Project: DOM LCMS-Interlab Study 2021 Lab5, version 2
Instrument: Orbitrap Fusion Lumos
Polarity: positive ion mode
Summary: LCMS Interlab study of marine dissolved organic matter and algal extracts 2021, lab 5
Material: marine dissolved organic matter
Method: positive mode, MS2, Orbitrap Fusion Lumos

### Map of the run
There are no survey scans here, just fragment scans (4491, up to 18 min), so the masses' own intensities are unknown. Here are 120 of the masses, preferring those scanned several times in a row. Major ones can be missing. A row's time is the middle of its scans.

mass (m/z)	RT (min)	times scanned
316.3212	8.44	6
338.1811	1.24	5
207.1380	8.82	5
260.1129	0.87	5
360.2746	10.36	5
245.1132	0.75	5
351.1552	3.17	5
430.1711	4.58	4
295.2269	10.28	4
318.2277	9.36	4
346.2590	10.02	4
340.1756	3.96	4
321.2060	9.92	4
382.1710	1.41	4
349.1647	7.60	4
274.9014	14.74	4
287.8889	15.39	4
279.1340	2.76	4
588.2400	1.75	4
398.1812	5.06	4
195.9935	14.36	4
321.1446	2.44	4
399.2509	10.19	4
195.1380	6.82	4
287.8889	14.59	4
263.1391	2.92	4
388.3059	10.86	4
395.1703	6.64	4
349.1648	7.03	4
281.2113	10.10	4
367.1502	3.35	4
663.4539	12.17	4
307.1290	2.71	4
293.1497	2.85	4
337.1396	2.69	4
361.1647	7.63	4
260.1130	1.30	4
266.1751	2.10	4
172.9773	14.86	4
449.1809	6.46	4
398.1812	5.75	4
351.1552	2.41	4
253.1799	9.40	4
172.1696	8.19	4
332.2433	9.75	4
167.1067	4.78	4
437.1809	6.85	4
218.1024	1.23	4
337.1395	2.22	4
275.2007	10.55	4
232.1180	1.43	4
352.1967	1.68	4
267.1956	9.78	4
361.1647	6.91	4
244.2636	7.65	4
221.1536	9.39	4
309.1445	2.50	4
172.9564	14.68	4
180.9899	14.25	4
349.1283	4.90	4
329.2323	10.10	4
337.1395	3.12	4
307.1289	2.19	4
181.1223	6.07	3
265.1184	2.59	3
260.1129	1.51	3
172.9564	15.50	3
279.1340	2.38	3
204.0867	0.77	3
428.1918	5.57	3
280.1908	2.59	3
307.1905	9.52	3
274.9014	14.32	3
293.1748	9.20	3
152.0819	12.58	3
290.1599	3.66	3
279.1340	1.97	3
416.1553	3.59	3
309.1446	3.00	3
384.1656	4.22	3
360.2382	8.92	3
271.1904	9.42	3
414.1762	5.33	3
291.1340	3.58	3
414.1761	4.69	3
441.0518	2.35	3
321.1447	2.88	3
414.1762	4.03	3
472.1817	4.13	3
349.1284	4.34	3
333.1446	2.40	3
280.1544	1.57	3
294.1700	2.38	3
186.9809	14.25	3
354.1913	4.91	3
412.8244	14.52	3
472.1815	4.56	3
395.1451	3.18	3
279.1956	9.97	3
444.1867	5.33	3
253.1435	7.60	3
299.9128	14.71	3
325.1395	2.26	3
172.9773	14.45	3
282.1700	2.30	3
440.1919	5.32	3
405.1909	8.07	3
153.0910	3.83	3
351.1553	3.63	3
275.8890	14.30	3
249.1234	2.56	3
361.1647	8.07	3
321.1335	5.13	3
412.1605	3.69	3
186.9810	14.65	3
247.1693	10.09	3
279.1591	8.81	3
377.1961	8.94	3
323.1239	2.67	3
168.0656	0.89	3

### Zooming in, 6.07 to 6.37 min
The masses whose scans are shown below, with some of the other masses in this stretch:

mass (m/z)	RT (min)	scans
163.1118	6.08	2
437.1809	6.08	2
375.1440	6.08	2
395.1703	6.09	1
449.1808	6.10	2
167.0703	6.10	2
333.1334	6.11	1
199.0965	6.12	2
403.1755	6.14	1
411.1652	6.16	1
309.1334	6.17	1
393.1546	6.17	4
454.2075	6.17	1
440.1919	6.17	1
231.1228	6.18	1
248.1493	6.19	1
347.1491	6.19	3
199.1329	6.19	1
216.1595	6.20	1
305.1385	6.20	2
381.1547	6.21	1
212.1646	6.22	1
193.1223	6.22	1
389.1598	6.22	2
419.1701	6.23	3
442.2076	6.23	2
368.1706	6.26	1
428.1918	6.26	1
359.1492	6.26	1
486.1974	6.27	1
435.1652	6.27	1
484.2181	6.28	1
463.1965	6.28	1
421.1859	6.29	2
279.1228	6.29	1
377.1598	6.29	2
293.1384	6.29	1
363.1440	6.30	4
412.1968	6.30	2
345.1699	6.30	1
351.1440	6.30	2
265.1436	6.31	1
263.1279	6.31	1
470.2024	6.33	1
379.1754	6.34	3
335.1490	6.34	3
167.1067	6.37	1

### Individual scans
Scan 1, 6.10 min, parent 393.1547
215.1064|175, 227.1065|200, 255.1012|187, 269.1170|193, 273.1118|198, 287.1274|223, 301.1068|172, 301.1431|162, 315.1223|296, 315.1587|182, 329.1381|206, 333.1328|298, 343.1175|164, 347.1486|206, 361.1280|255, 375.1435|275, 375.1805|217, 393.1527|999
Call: Ion formula C20H25O8+; adduct and structure open. (p = 1.00).
Peak formulas, by exact mass:
215.1064 C14H15O2+
227.1065 C15H15O2+
255.1012 C16H15O3+
269.1170 C17H17O3+
273.1118 C16H17O4+
287.1274 C17H19O4+
301.1068 C17H17O5+ (C3H8O3 lost)
301.1431 C18H21O4+ (C2H4O4 lost)
315.1223 C18H19O5+ (C2H6O3 lost)
315.1587 C19H23O4+ (CH2O4 lost)
329.1381 C19H21O5+ (CH2O2 + H2O lost)
333.1328 C18H21O6+ (C2H4O2 lost)
343.1175 C19H19O6+
347.1486 C19H23O6+ (CH2O2 lost)
361.1280 C19H21O7+ (CH4O lost)
375.1435 C20H23O7+ (H2O lost)
393.1527 C20H25O8+ precursor

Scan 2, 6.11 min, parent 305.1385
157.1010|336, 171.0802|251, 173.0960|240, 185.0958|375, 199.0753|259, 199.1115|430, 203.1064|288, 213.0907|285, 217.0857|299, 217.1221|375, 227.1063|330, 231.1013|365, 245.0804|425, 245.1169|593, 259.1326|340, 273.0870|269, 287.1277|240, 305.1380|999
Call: Ion formula C17H21O5+; adduct and structure open. (p = 1.00).
Peak formulas, by exact mass:
157.1010 C12H13+
171.0802 C12H11O+
173.0960 C12H13O+
185.0958 C13H13O+
199.0753 C13H11O2+
199.1115 C14H15O+
203.1064 C13H15O2+
213.0907 C14H13O2+ (C3H8O3 lost)
217.0857 C13H13O3+ (C4H8O2 lost)
217.1221 C14H17O2+ (C3H4O3 lost)
227.1063 C15H15O2+ (C2H6O3 lost)
231.1013 C14H15O3+ (C3H6O2 lost)
245.0804 C14H13O4+ (C3H8O lost)
245.1169 C15H17O3+ (C2H4O2 lost)
259.1326 C16H19O3+ (CH2O2 lost)
287.1277 C17H19O4+ (H2O lost)
305.1380 C17H21O5+ precursor

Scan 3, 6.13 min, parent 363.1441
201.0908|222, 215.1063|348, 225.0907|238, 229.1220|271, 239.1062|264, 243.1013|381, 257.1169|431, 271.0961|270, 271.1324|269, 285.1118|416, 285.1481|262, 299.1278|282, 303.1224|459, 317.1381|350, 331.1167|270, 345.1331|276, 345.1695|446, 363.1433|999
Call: Ion C19H23O7+, likely [M+H]+ of C19H22O7; structure open. (p = 0.92).
Peak formulas, by exact mass:
201.0908 C13H13O2+
215.1063 C14H15O2+
225.0907 C15H13O2+
229.1220 C15H17O2+
239.1062 C16H15O2+
243.1013 C15H15O3+
257.1169 C16H17O3+
271.0961 C16H15O4+ (C3H8O3 lost)
271.1324 C17H19O3+ (C2H4O4 lost)
285.1118 C17H17O4+ (C2H6O3 lost)
285.1481 C18H21O3+ (CH2O4 lost)
299.1278 C18H19O4+ (CH2O2 + H2O lost)
303.1224 C17H19O5+ (C2H4O2 lost)
317.1381 C18H21O5+ (CH2O2 lost)
331.1167 C18H19O6+ (CH4O lost)
345.1331 C19H21O6+ (H2O lost)
363.1433 C19H23O7+ precursor

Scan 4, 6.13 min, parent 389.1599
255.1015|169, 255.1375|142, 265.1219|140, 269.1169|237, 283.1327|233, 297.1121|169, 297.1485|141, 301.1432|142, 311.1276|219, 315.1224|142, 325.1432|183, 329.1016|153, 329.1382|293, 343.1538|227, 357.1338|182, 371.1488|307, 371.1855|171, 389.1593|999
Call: Ion formula C21H25O7+; adduct and structure open. (p = 1.00).
Peak formulas, by exact mass:
255.1015 C16H15O3+
255.1375 C17H19O2+
265.1219 C18H17O2+
269.1169 C17H17O3+
283.1327 C18H19O3+
297.1121 C18H17O4+ (C3H8O3 lost)
297.1485 C19H21O3+ (C2H4O4 lost)
301.1432 C18H21O4+ (C3H4O3 lost)
311.1276 C19H19O4+ (C2H6O3 lost)
315.1224 C18H19O5+ (C3H6O2 lost)
325.1432 C20H21O4+ (CH2O2 + H2O lost)
329.1016 C18H17O6+ (C3H8O lost)
329.1382 C19H21O5+ (C2H4O2 lost)
343.1538 C20H23O5+ (CH2O2 lost)
371.1488 C21H23O6+ (H2O lost)
389.1593 C21H25O7+ precursor

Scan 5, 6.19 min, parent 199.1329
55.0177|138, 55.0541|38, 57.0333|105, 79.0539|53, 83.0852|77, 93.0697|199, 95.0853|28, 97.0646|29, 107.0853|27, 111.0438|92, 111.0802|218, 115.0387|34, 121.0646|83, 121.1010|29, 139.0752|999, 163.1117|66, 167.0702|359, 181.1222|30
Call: Ion C11H19O3+, likely [M+H]+ of C11H18O3; structure open. (p = 0.77).
Peak formulas, by exact mass:
55.0177 C3H3O+
57.0333 C3H5O+
79.0539 C6H7+
83.0852 C6H11+
93.0697 C7H9+
111.0438 C6H7O2+ (C5H12O lost)
111.0802 C7H11O+ (C4H8O2 lost)
121.0646 C8H9O+
139.0752 C8H11O2+ (C3H8O lost)
163.1117 C11H15O+ (2 H2O lost)

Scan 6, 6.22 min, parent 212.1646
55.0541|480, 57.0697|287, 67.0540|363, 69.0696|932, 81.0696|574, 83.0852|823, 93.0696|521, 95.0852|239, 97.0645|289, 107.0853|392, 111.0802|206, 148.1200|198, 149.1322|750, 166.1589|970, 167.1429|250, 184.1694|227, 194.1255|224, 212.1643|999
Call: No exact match. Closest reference: Dodecanedioic acid, O=C(O)CCCCCCCCCCC(=O)O ([M+H-H2O]+ 213.1485), shifted by -0.9840 (+HN -O). That gives C12H22NO2+. The link is tentative.
Peak formulas, by exact mass:
55.0541 C4H7+
57.0697 C4H9+
67.0540 C5H7+
69.0696 C5H9+
81.0696 C6H9+
83.0852 C6H11+
93.0696 C7H9+
95.0852 C7H11+
97.0645 C6H9O+
107.0853 C8H11+
111.0802 C7H11O+
149.1322 C11H17+ (CH5NO2 lost)
166.1589 C11H20N+ (CH2O2 lost)
167.1429 C11H19O+ (CH3NO lost)
212.1643 C12H22NO2+ precursor

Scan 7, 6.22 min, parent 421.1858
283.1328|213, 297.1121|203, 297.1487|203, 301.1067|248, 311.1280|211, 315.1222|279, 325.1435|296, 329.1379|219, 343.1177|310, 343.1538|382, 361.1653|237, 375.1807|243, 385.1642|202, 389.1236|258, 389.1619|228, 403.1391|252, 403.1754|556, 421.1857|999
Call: Ion formula C22H29O8+; adduct and structure open. (p = 0.97).
Peak formulas, by exact mass:
283.1328 C18H19O3+
297.1487 C19H21O3+
301.1067 C17H17O5+
311.1280 C19H19O4+
315.1222 C18H19O5+
325.1435 C20H21O4+
329.1379 C19H21O5+ (C3H8O3 lost)
343.1177 C19H19O6+
343.1538 C20H23O5+ (C2H6O3 lost)
375.1807 C21H27O6+ (CH2O2 lost)
385.1642 C22H25O6+ (2 H2O lost)
403.1754 C22H27O7+ (H2O lost)
421.1857 C22H29O8+ precursor

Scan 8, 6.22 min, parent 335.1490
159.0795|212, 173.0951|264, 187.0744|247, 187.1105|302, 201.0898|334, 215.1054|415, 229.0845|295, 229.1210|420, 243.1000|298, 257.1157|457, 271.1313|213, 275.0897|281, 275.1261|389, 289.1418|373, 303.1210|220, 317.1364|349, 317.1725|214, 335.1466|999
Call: Ion formula C18H23O6+; adduct and structure open. (p = 1.00).
Peak formulas, by exact mass:
159.0795 C11H11O+
173.0951 C12H13O+
187.0744 C12H11O2+
187.1105 C13H15O+
201.0898 C13H13O2+
215.1054 C14H15O2+
229.1210 C15H17O2+
335.1466 C18H23O6+ precursor

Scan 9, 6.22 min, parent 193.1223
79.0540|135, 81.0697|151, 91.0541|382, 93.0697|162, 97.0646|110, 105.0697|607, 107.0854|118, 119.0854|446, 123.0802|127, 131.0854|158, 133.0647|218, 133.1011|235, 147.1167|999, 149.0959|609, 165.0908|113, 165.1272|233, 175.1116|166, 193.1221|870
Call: Ion formula C12H17O2+; adduct and structure open. (p = 1.00).
Peak formulas, by exact mass:
79.0540 C6H7+
81.0697 C6H9+
91.0541 C7H7+
93.0697 C7H9+
97.0646 C6H9O+ (C6H8O lost)
105.0697 C8H9+ (C4H8O2 lost)
107.0854 C8H11+ (C4H6O2 lost)
119.0854 C9H11+ (C3H6O2 lost)
123.0802 C8H11O+ (C4H6O lost)
131.0854 C10H11+ (C2H6O2 lost)
133.0647 C9H9O+ (C3H8O lost)
133.1011 C10H13+ (C2H4O2 lost)
147.1167 C11H15+ (CH2O2 lost)
149.0959 C10H13O+ (C2H4O lost)
165.0908 C10H13O2+ (C2H4 lost)
165.1272 C11H17O+ (CO lost)
175.1116 C12H15O+ (H2O lost)
193.1221 C12H17O2+ precursor

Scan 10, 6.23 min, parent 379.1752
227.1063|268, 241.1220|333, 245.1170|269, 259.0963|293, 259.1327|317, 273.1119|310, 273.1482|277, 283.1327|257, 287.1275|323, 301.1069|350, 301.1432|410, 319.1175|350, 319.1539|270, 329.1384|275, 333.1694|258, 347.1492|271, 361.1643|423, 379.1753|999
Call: Ion formula C20H27O7+; adduct and structure open. (p = 1.00).
Peak formulas, by exact mass:
227.1063 C15H15O2+
241.1220 C16H17O2+
245.1170 C15H17O3+
259.0963 C15H15O4+
259.1327 C16H19O3+
273.1119 C16H17O4+
273.1482 C17H21O3+
283.1327 C18H19O3+
287.1275 C17H19O4+ (C3H8O3 lost)
301.1069 C17H17O5+
301.1432 C18H21O4+ (C2H6O3 lost)
319.1175 C17H19O6+ (C3H8O lost)
319.1539 C18H23O5+ (C2H4O2 lost)
329.1384 C19H21O5+
333.1694 C19H25O5+ (CH2O2 lost)
347.1492 C19H23O6+ (CH4O lost)
361.1643 C20H25O6+ (H2O lost)
379.1753 C20H27O7+ precursor

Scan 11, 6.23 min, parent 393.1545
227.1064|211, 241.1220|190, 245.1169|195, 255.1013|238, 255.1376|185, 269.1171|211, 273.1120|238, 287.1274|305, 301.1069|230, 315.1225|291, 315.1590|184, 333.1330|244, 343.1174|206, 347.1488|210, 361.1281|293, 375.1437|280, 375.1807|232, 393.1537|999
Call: Ion formula C20H25O8+; adduct and structure open. (p = 1.00).
Peak formulas, by exact mass:
227.1064 C15H15O2+
241.1220 C16H17O2+
245.1169 C15H17O3+
255.1013 C16H15O3+
255.1376 C17H19O2+
269.1171 C17H17O3+
273.1120 C16H17O4+
287.1274 C17H19O4+
301.1069 C17H17O5+ (C3H8O3 lost)
315.1225 C18H19O5+ (C2H6O3 lost)
315.1590 C19H23O4+ (CH2O4 lost)
333.1330 C18H21O6+ (C2H4O2 lost)
343.1174 C19H19O6+
347.1488 C19H23O6+ (CH2O2 lost)
361.1281 C19H21O7+ (CH4O lost)
375.1437 C20H23O7+ (H2O lost)
393.1537 C20H25O8+ precursor

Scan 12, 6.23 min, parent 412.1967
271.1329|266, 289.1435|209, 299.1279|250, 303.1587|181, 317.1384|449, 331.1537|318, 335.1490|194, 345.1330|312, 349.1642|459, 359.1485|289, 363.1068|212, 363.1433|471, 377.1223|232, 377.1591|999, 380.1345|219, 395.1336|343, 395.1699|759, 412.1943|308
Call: Ion C20H30NO8+, likely [M+NH4]+ of C20H26O8; structure open. (p = 0.97).
Peak formulas, by exact mass:
271.1329 C17H19O3+
289.1435 C17H21O4+
299.1279 C18H19O4+
303.1587 C18H23O4+
317.1384 C18H21O5+
331.1537 C19H23O5+
335.1490 C18H23O6+ (C2H7NO2 lost)
345.1330 C19H21O6+
349.1642 C19H25O6+ (CH5NO2 lost)
359.1485 C20H23O6+ (2 H2O + NH3 lost)
363.1433 C19H23O7+
377.1591 C20H25O7+ (H2O + NH3 lost)
395.1699 C20H27O8+ (NH3 lost)
412.1943 C20H30NO8+ precursor

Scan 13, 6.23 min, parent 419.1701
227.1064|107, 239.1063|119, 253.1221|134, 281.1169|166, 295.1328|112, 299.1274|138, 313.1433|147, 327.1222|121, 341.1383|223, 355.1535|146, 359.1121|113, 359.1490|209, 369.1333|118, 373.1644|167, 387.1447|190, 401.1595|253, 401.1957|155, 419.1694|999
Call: Ion formula probably C22H27O8+. (p = 0.88).
Peak formulas, by exact mass:
227.1064 C15H15O2+
239.1063 C16H15O2+
253.1221 C17H17O2+
281.1169 C18H17O3+
295.1328 C19H19O3+
299.1274 C18H19O4+
313.1433 C19H21O4+
327.1222 C19H19O5+ (C3H8O3 lost)
341.1383 C20H21O5+ (C2H6O3 lost)
355.1535 C21H23O5+ (CH2O2 + H2O lost)
359.1121 C19H19O7+ (C3H8O lost)
359.1490 C20H23O6+ (C2H4O2 lost)
369.1333 C21H21O6+
373.1644 C21H25O6+ (CH2O2 lost)
401.1595 C22H25O7+ (H2O lost)
419.1694 C22H27O8+ precursor

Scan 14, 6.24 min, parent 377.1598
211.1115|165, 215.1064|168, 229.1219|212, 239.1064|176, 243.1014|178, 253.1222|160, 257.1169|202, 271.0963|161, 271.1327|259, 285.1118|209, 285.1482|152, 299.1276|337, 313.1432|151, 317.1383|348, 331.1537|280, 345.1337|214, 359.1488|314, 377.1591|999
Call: Ion formula C20H25O7+; adduct and structure open. (p = 1.00).
Peak formulas, by exact mass:
211.1115 C15H15O+
215.1064 C14H15O2+
229.1219 C15H17O2+
239.1064 C16H15O2+
243.1014 C15H15O3+
253.1222 C17H17O2+
257.1169 C16H17O3+
271.0963 C16H15O4+
271.1327 C17H19O3+
285.1118 C17H17O4+ (C3H8O3 lost)
285.1482 C18H21O3+ (C2H4O4 lost)
299.1276 C18H19O4+ (C2H6O3 lost)
313.1432 C19H21O4+ (CH2O2 + H2O lost)
317.1383 C18H21O5+ (C2H4O2 lost)
331.1537 C19H23O5+ (CH2O2 lost)
345.1337 C19H21O6+ (CH4O lost)
359.1488 C20H23O6+ (H2O lost)
377.1591 C20H25O7+ precursor

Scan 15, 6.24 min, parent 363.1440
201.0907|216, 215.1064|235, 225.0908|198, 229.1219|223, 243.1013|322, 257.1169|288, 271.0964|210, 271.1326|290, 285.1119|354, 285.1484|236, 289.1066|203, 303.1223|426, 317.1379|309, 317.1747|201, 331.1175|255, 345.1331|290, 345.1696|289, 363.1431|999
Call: Ion formula C19H23O7+; adduct and structure open. (p = 1.00).
Peak formulas, by exact mass:
201.0907 C13H13O2+
215.1064 C14H15O2+
225.0908 C15H13O2+
229.1219 C15H17O2+
243.1013 C15H15O3+
257.1169 C16H17O3+
271.0964 C16H15O4+ (C3H8O3 lost)
271.1326 C17H19O3+ (C2H4O4 lost)
285.1119 C17H17O4+ (C2H6O3 lost)
285.1484 C18H21O3+ (CH2O4 lost)
289.1066 C16H17O5+ (C3H6O2 lost)
303.1223 C17H19O5+ (C2H4O2 lost)
317.1379 C18H21O5+ (CH2O2 lost)
331.1175 C18H19O6+ (CH4O lost)
345.1331 C19H21O6+ (H2O lost)
363.1431 C19H23O7+ precursor

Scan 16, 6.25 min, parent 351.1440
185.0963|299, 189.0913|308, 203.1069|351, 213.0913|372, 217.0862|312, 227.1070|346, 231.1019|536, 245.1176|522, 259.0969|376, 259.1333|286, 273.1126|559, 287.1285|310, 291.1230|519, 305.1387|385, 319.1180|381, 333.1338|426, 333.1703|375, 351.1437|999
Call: Ion C18H23O7+, likely [M+H]+ of C18H22O7; structure open. (p = 0.89).
Peak formulas, by exact mass:
185.0963 C13H13O+
189.0913 C12H13O2+
203.1069 C13H15O2+
213.0913 C14H13O2+
217.0862 C13H13O3+
227.1070 C15H15O2+
231.1019 C14H15O3+
245.1176 C15H17O3+
259.0969 C15H15O4+ (C3H8O3 lost)
259.1333 C16H19O3+ (C2H4O4 lost)
273.1126 C16H17O4+ (C2H6O3 lost)
291.1230 C16H19O5+ (C2H4O2 lost)
305.1387 C17H21O5+ (CH2O2 lost)
319.1180 C17H19O6+ (CH4O lost)
351.1437 C18H23O7+ precursor

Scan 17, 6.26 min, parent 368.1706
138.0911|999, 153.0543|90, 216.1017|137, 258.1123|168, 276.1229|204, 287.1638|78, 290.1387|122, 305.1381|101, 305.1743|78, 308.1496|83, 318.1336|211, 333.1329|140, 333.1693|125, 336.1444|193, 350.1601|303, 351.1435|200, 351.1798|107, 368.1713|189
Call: Ion formula C18H26NO7+; adduct and structure open. (p = 0.97).
Peak formulas, by exact mass:
138.0911 C8H12NO+
153.0543 C8H9O3+
216.1017 C13H14NO2+
258.1123 C15H16NO3+
276.1229 C15H18NO4+ (C3H8O3 lost)
290.1387 C16H20NO4+ (C2H6O3 lost)
305.1381 C17H21O5+ (CH5NO2 lost)
308.1496 C16H22NO5+ (C2H4O2 lost)
318.1336 C17H20NO5+
333.1329 C18H21O6+ (H2O + NH3 lost)
336.1444 C17H22NO6+ (CH4O lost)
350.1601 C18H24NO6+ (H2O lost)
351.1435 C18H23O7+ (NH3 lost)
368.1713 C18H26NO7+ precursor

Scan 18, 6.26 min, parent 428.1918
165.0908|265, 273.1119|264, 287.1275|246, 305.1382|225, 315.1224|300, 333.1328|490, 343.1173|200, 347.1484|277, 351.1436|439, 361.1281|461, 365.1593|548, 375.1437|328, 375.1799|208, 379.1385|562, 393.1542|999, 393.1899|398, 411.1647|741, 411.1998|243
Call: Ion C20H30NO9+, likely [M+NH4]+ of C20H26O9; structure open. This scan alone may not settle the call. (p = 0.93).
Peak formulas, by exact mass:
165.0908 C10H13O2+
287.1275 C17H19O4+
305.1382 C17H21O5+
315.1224 C18H19O5+
333.1328 C18H21O6+
343.1173 C19H19O6+
347.1484 C19H23O6+
351.1436 C18H23O7+ (C2H7NO2 lost)
361.1281 C19H21O7+
365.1593 C19H25O7+ (CH5NO2 lost)
375.1437 C20H23O7+ (2 H2O + NH3 lost)
379.1385 C19H23O8+
393.1542 C20H25O8+ (H2O + NH3 lost)
411.1647 C20H27O9+ (NH3 lost)

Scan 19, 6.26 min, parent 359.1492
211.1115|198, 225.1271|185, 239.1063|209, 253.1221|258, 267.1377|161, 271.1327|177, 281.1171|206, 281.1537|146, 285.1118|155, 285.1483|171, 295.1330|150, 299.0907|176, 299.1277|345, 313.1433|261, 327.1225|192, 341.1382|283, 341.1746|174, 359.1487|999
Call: Ion formula C20H23O6+; adduct and structure open. (p = 1.00).
Peak formulas, by exact mass:
211.1115 C15H15O+
225.1271 C16H17O+
239.1063 C16H15O2+
253.1221 C17H17O2+
267.1377 C18H19O2+ (C2H4O4 lost)
271.1327 C17H19O3+ (C3H4O3 lost)
281.1171 C18H17O3+ (C2H6O3 lost)
281.1537 C19H21O2+ (CH2O4 lost)
285.1118 C17H17O4+ (C3H6O2 lost)
285.1483 C18H21O3+ (C2H2O3 lost)
295.1330 C19H19O3+ (CH2O2 + H2O lost)
299.0907 C17H15O5+ (C3H8O lost)
299.1277 C18H19O4+ (C2H4O2 lost)
313.1433 C19H21O4+ (CH2O2 lost)
327.1225 C19H19O5+ (CH4O lost)
341.1382 C20H21O5+ (H2O lost)
359.1487 C20H23O6+ precursor

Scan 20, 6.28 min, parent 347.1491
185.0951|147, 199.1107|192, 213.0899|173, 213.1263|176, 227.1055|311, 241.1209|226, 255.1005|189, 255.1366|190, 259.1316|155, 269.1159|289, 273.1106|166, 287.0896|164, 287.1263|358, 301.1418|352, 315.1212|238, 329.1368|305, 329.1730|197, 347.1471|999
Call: Ion C19H23O6+, likely [M+H]+ of C19H22O6; structure open. (p = 0.87).
Peak formulas, by exact mass:
185.0951 C13H13O+
199.1107 C14H15O+
213.0899 C14H13O2+
213.1263 C15H17O+
227.1055 C15H15O2+
255.1005 C16H15O3+ (C3H8O3 lost)
255.1366 C17H19O2+ (C2H4O4 lost)
259.1316 C16H19O3+ (C3H4O3 lost)
269.1159 C17H17O3+ (C2H6O3 lost)
315.1212 C18H19O5+ (CH4O lost)
347.1471 C19H23O6+ precursor

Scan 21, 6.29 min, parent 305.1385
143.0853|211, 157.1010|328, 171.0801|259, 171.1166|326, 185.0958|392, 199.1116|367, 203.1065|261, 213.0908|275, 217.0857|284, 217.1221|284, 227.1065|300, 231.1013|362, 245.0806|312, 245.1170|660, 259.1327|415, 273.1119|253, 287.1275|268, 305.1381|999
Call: Ion formula C17H21O5+; adduct and structure open. (p = 1.00).
Peak formulas, by exact mass:
143.0853 C11H11+
157.1010 C12H13+
171.0801 C12H11O+
171.1166 C13H15+
185.0958 C13H13O+
199.1116 C14H15O+
203.1065 C13H15O2+
213.0908 C14H13O2+ (C3H8O3 lost)
217.0857 C13H13O3+ (C4H8O2 lost)
217.1221 C14H17O2+ (C3H4O3 lost)
227.1065 C15H15O2+ (C2H6O3 lost)
231.1013 C14H15O3+ (C3H6O2 lost)
245.0806 C14H13O4+ (C3H8O lost)
245.1170 C15H17O3+ (C2H4O2 lost)
259.1327 C16H19O3+ (CH2O2 lost)
273.1119 C16H17O4+ (CH4O lost)
287.1275 C17H19O4+ (H2O lost)
305.1381 C17H21O5+ precursor

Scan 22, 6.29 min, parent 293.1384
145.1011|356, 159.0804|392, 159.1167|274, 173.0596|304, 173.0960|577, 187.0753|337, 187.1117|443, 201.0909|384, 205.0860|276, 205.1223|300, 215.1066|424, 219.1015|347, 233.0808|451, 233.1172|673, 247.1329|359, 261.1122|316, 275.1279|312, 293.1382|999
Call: Ion formula C16H21O5+; adduct and structure open. (p = 1.00).
Peak formulas, by exact mass:
145.1011 C11H13+
159.0804 C11H11O+
159.1167 C12H15+
173.0596 C11H9O2+
173.0960 C12H13O+
187.0753 C12H11O2+
187.1117 C13H15O+
201.0909 C13H13O2+ (C3H8O3 lost)
205.0860 C12H13O3+ (C4H8O2 lost)
205.1223 C13H17O2+ (C3H4O3 lost)
215.1066 C14H15O2+ (C2H6O3 lost)
219.1015 C13H15O3+ (C3H6O2 lost)
233.0808 C13H13O4+ (C3H8O lost)
233.1172 C14H17O3+ (C2H4O2 lost)
247.1329 C15H19O3+ (CH2O2 lost)
261.1122 C15H17O4+ (CH4O lost)
275.1279 C16H19O4+ (H2O lost)
293.1382 C16H21O5+ precursor

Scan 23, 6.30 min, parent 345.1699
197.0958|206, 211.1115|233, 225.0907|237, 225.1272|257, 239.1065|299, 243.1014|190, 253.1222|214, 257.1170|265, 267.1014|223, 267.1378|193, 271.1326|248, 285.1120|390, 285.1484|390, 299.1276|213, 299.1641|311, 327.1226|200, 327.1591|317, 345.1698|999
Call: Ion formula C20H25O5+; adduct and structure open. (p = 1.00).
Peak formulas, by exact mass:
197.0958 C14H13O+
211.1115 C15H15O+
225.0907 C15H13O2+
225.1272 C16H17O+
239.1065 C16H15O2+
243.1014 C15H15O3+
253.1222 C17H17O2+ (C3H8O3 lost)
257.1170 C16H17O3+ (C4H8O2 lost)
267.1014 C17H15O3+
267.1378 C18H19O2+ (C2H6O3 lost)
271.1326 C17H19O3+ (C3H6O2 lost)
285.1120 C17H17O4+ (C3H8O lost)
285.1484 C18H21O3+ (C2H4O2 lost)
299.1276 C18H19O4+ (C2H6O lost)
299.1641 C19H23O3+ (CH2O2 lost)
327.1591 C20H23O4+ (H2O lost)
345.1698 C20H25O5+ precursor

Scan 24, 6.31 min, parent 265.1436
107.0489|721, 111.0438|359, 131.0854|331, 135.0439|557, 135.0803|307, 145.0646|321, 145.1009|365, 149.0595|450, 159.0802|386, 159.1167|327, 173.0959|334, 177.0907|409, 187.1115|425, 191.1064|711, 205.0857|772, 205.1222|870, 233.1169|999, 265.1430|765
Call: Ion formula C15H21O4+; adduct and structure open. (p = 1.00).
Peak formulas, by exact mass:
107.0489 C7H7O+
111.0438 C6H7O2+
131.0854 C10H11+
135.0439 C8H7O2+
135.0803 C9H11O+
145.0646 C10H9O+
145.1009 C11H13+
149.0595 C9H9O2+
159.0802 C11H11O+
159.1167 C12H15+
173.0959 C12H13O+ (C3H8O3 lost)
177.0907 C11H13O2+ (C4H8O2 lost)
187.1115 C13H15O+ (C2H6O3 lost)
191.1064 C12H15O2+ (C3H6O2 lost)
205.0857 C12H13O3+ (C3H8O lost)
205.1222 C13H17O2+ (C2H4O2 lost)
233.1169 C14H17O3+ (CH4O lost)
265.1430 C15H21O4+ precursor

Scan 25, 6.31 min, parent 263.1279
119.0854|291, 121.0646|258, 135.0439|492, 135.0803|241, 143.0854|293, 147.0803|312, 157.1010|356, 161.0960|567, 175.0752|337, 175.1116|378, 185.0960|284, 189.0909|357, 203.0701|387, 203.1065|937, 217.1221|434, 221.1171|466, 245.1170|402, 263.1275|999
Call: Ion formula C15H19O4+; adduct and structure open. (p = 1.00).
Peak formulas, by exact mass:
119.0854 C9H11+
121.0646 C8H9O+
135.0439 C8H7O2+
135.0803 C9H11O+
143.0854 C11H11+
147.0803 C10H11O+
157.1010 C12H13+
161.0960 C11H13O+
175.0752 C11H11O2+ (C4H8O2 lost)
175.1116 C12H15O+ (C3H4O3 lost)
185.0960 C13H13O+ (C2H6O3 lost)
189.0909 C12H13O2+ (C3H6O2 lost)
203.0701 C12H11O3+ (C3H8O lost)
203.1065 C13H15O2+ (C2H4O2 lost)
217.1221 C14H17O2+ (CH2O2 lost)
221.1171 C13H17O3+ (C2H2O lost)
245.1170 C15H17O3+ (H2O lost)
263.1275 C15H19O4+ precursor

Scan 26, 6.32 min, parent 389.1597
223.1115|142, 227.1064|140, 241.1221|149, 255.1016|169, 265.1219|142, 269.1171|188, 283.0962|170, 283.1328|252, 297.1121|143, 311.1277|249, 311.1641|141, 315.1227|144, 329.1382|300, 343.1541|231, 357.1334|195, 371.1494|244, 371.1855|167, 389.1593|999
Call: Ion formula C21H25O7+; adduct and structure open. (p = 1.00).
Peak formulas, by exact mass:
223.1115 C16H15O+
227.1064 C15H15O2+
241.1221 C16H17O2+
255.1016 C16H15O3+
265.1219 C18H17O2+
269.1171 C17H17O3+
283.0962 C17H15O4+
283.1328 C18H19O3+
297.1121 C18H17O4+ (C3H8O3 lost)
311.1277 C19H19O4+ (C2H6O3 lost)
311.1641 C20H23O3+ (CH2O4 lost)
315.1227 C18H19O5+ (C3H6O2 lost)
329.1382 C19H21O5+ (C2H4O2 lost)
343.1541 C20H23O5+ (CH2O2 lost)
357.1334 C20H21O6+ (CH4O lost)
389.1593 C21H25O7+ precursor

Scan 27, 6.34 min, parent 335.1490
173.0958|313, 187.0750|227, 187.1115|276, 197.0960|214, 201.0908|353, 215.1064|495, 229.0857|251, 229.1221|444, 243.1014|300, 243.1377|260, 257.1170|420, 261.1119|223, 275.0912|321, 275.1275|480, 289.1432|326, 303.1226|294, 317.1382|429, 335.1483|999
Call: Ion formula C18H23O6+; adduct and structure open. (p = 1.00).
Peak formulas, by exact mass:
173.0958 C12H13O+
187.0750 C12H11O2+
187.1115 C13H15O+
197.0960 C14H13O+
201.0908 C13H13O2+
215.1064 C14H15O2+
229.0857 C14H13O3+
229.1221 C15H17O2+
243.1014 C15H15O3+ (C3H8O3 lost)
243.1377 C16H19O2+ (C2H4O4 lost)
257.1170 C16H17O3+ (C2H6O3 lost)
261.1119 C15H17O4+ (C3H6O2 lost)
275.0912 C15H15O5+ (C3H8O lost)
275.1275 C16H19O4+ (C2H4O2 lost)
289.1432 C17H21O4+ (CH2O2 lost)
303.1226 C17H19O5+ (CH4O lost)
317.1382 C18H21O5+ (H2O lost)
335.1483 C18H23O6+ precursor

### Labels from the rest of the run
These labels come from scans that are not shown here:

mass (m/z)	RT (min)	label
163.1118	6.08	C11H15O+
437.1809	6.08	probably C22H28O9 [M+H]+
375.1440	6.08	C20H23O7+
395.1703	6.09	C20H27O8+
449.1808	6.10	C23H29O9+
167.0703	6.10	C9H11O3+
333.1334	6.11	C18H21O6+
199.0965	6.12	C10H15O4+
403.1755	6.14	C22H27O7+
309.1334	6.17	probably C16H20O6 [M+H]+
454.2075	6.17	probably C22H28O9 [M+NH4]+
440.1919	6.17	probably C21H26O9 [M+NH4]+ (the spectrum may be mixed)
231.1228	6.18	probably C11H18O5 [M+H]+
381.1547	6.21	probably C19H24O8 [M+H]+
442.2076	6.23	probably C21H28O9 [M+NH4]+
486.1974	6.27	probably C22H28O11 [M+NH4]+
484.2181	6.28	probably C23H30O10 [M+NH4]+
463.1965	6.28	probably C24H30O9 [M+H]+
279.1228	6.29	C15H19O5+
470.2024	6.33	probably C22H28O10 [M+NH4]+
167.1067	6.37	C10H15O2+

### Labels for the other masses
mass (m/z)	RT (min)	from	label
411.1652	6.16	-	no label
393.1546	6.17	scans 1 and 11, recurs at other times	C20H25O8+ (perhaps background, or a peak's tail)
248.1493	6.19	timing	probably [M+NH4]+ of the molecule that gives 231.1228 (C11H18O5)
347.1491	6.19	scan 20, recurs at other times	probably C19H22O6 [M+H]+ (perhaps background, or a peak's tail)
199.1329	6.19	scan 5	probably C11H18O3 [M+H]+
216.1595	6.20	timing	probably [M+NH4]+ of the molecule that gives 199.1329 (C11H18O3)
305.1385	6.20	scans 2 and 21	C17H21O5+
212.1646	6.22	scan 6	C12H22NO2+
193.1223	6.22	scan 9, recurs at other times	C12H17O2+ (perhaps background, or a peak's tail)
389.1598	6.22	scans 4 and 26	C21H25O7+
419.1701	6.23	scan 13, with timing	probably [M+H-H2O]+ of the molecule that gives 454.2075 (C22H28O9)
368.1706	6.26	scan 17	C18H26NO7+
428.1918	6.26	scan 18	probably C20H26O9 [M+NH4]+
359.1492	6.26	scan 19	C20H23O6+
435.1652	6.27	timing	probably [M+H-H2O]+ of the molecule that gives 470.2024 (C22H28O10)
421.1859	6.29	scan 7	C22H29O8+
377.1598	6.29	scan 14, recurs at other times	C20H25O7+ (perhaps background, or a peak's tail)
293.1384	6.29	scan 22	C16H21O5+
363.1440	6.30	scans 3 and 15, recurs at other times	probably C19H22O7 [M+H]+ (perhaps background, or a peak's tail)
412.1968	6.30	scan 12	probably C20H26O8 [M+NH4]+
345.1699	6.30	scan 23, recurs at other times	C20H25O5+ (perhaps background, or a peak's tail)
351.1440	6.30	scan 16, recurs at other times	probably C18H22O7 [M+H]+ (perhaps background, or a peak's tail)
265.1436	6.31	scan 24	C15H21O4+
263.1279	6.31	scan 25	C15H19O4+
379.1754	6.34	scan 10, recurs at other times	C20H27O7+ (perhaps background, or a peak's tail)
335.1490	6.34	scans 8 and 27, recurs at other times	C18H23O6+ (perhaps background, or a peak's tail)

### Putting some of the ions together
- At 6.17 min, 2 masses probably come from one molecule, C22H28O9: 454.2075 [M+NH4]+ and 419.1701 [M+H-H2O]+.
- At 6.18 min, 2 masses probably come from one molecule, C11H18O5: 231.1228 [M+H]+ and 248.1493 [M+NH4]+.
- At 6.19 min, 2 masses probably come from one molecule, C11H18O3: 199.1329 [M+H]+ and 216.1595 [M+NH4]+.
- At 6.33 min, 2 masses probably come from one molecule, C22H28O10: 470.2024 [M+NH4]+ and 435.1652 [M+H-H2O]+.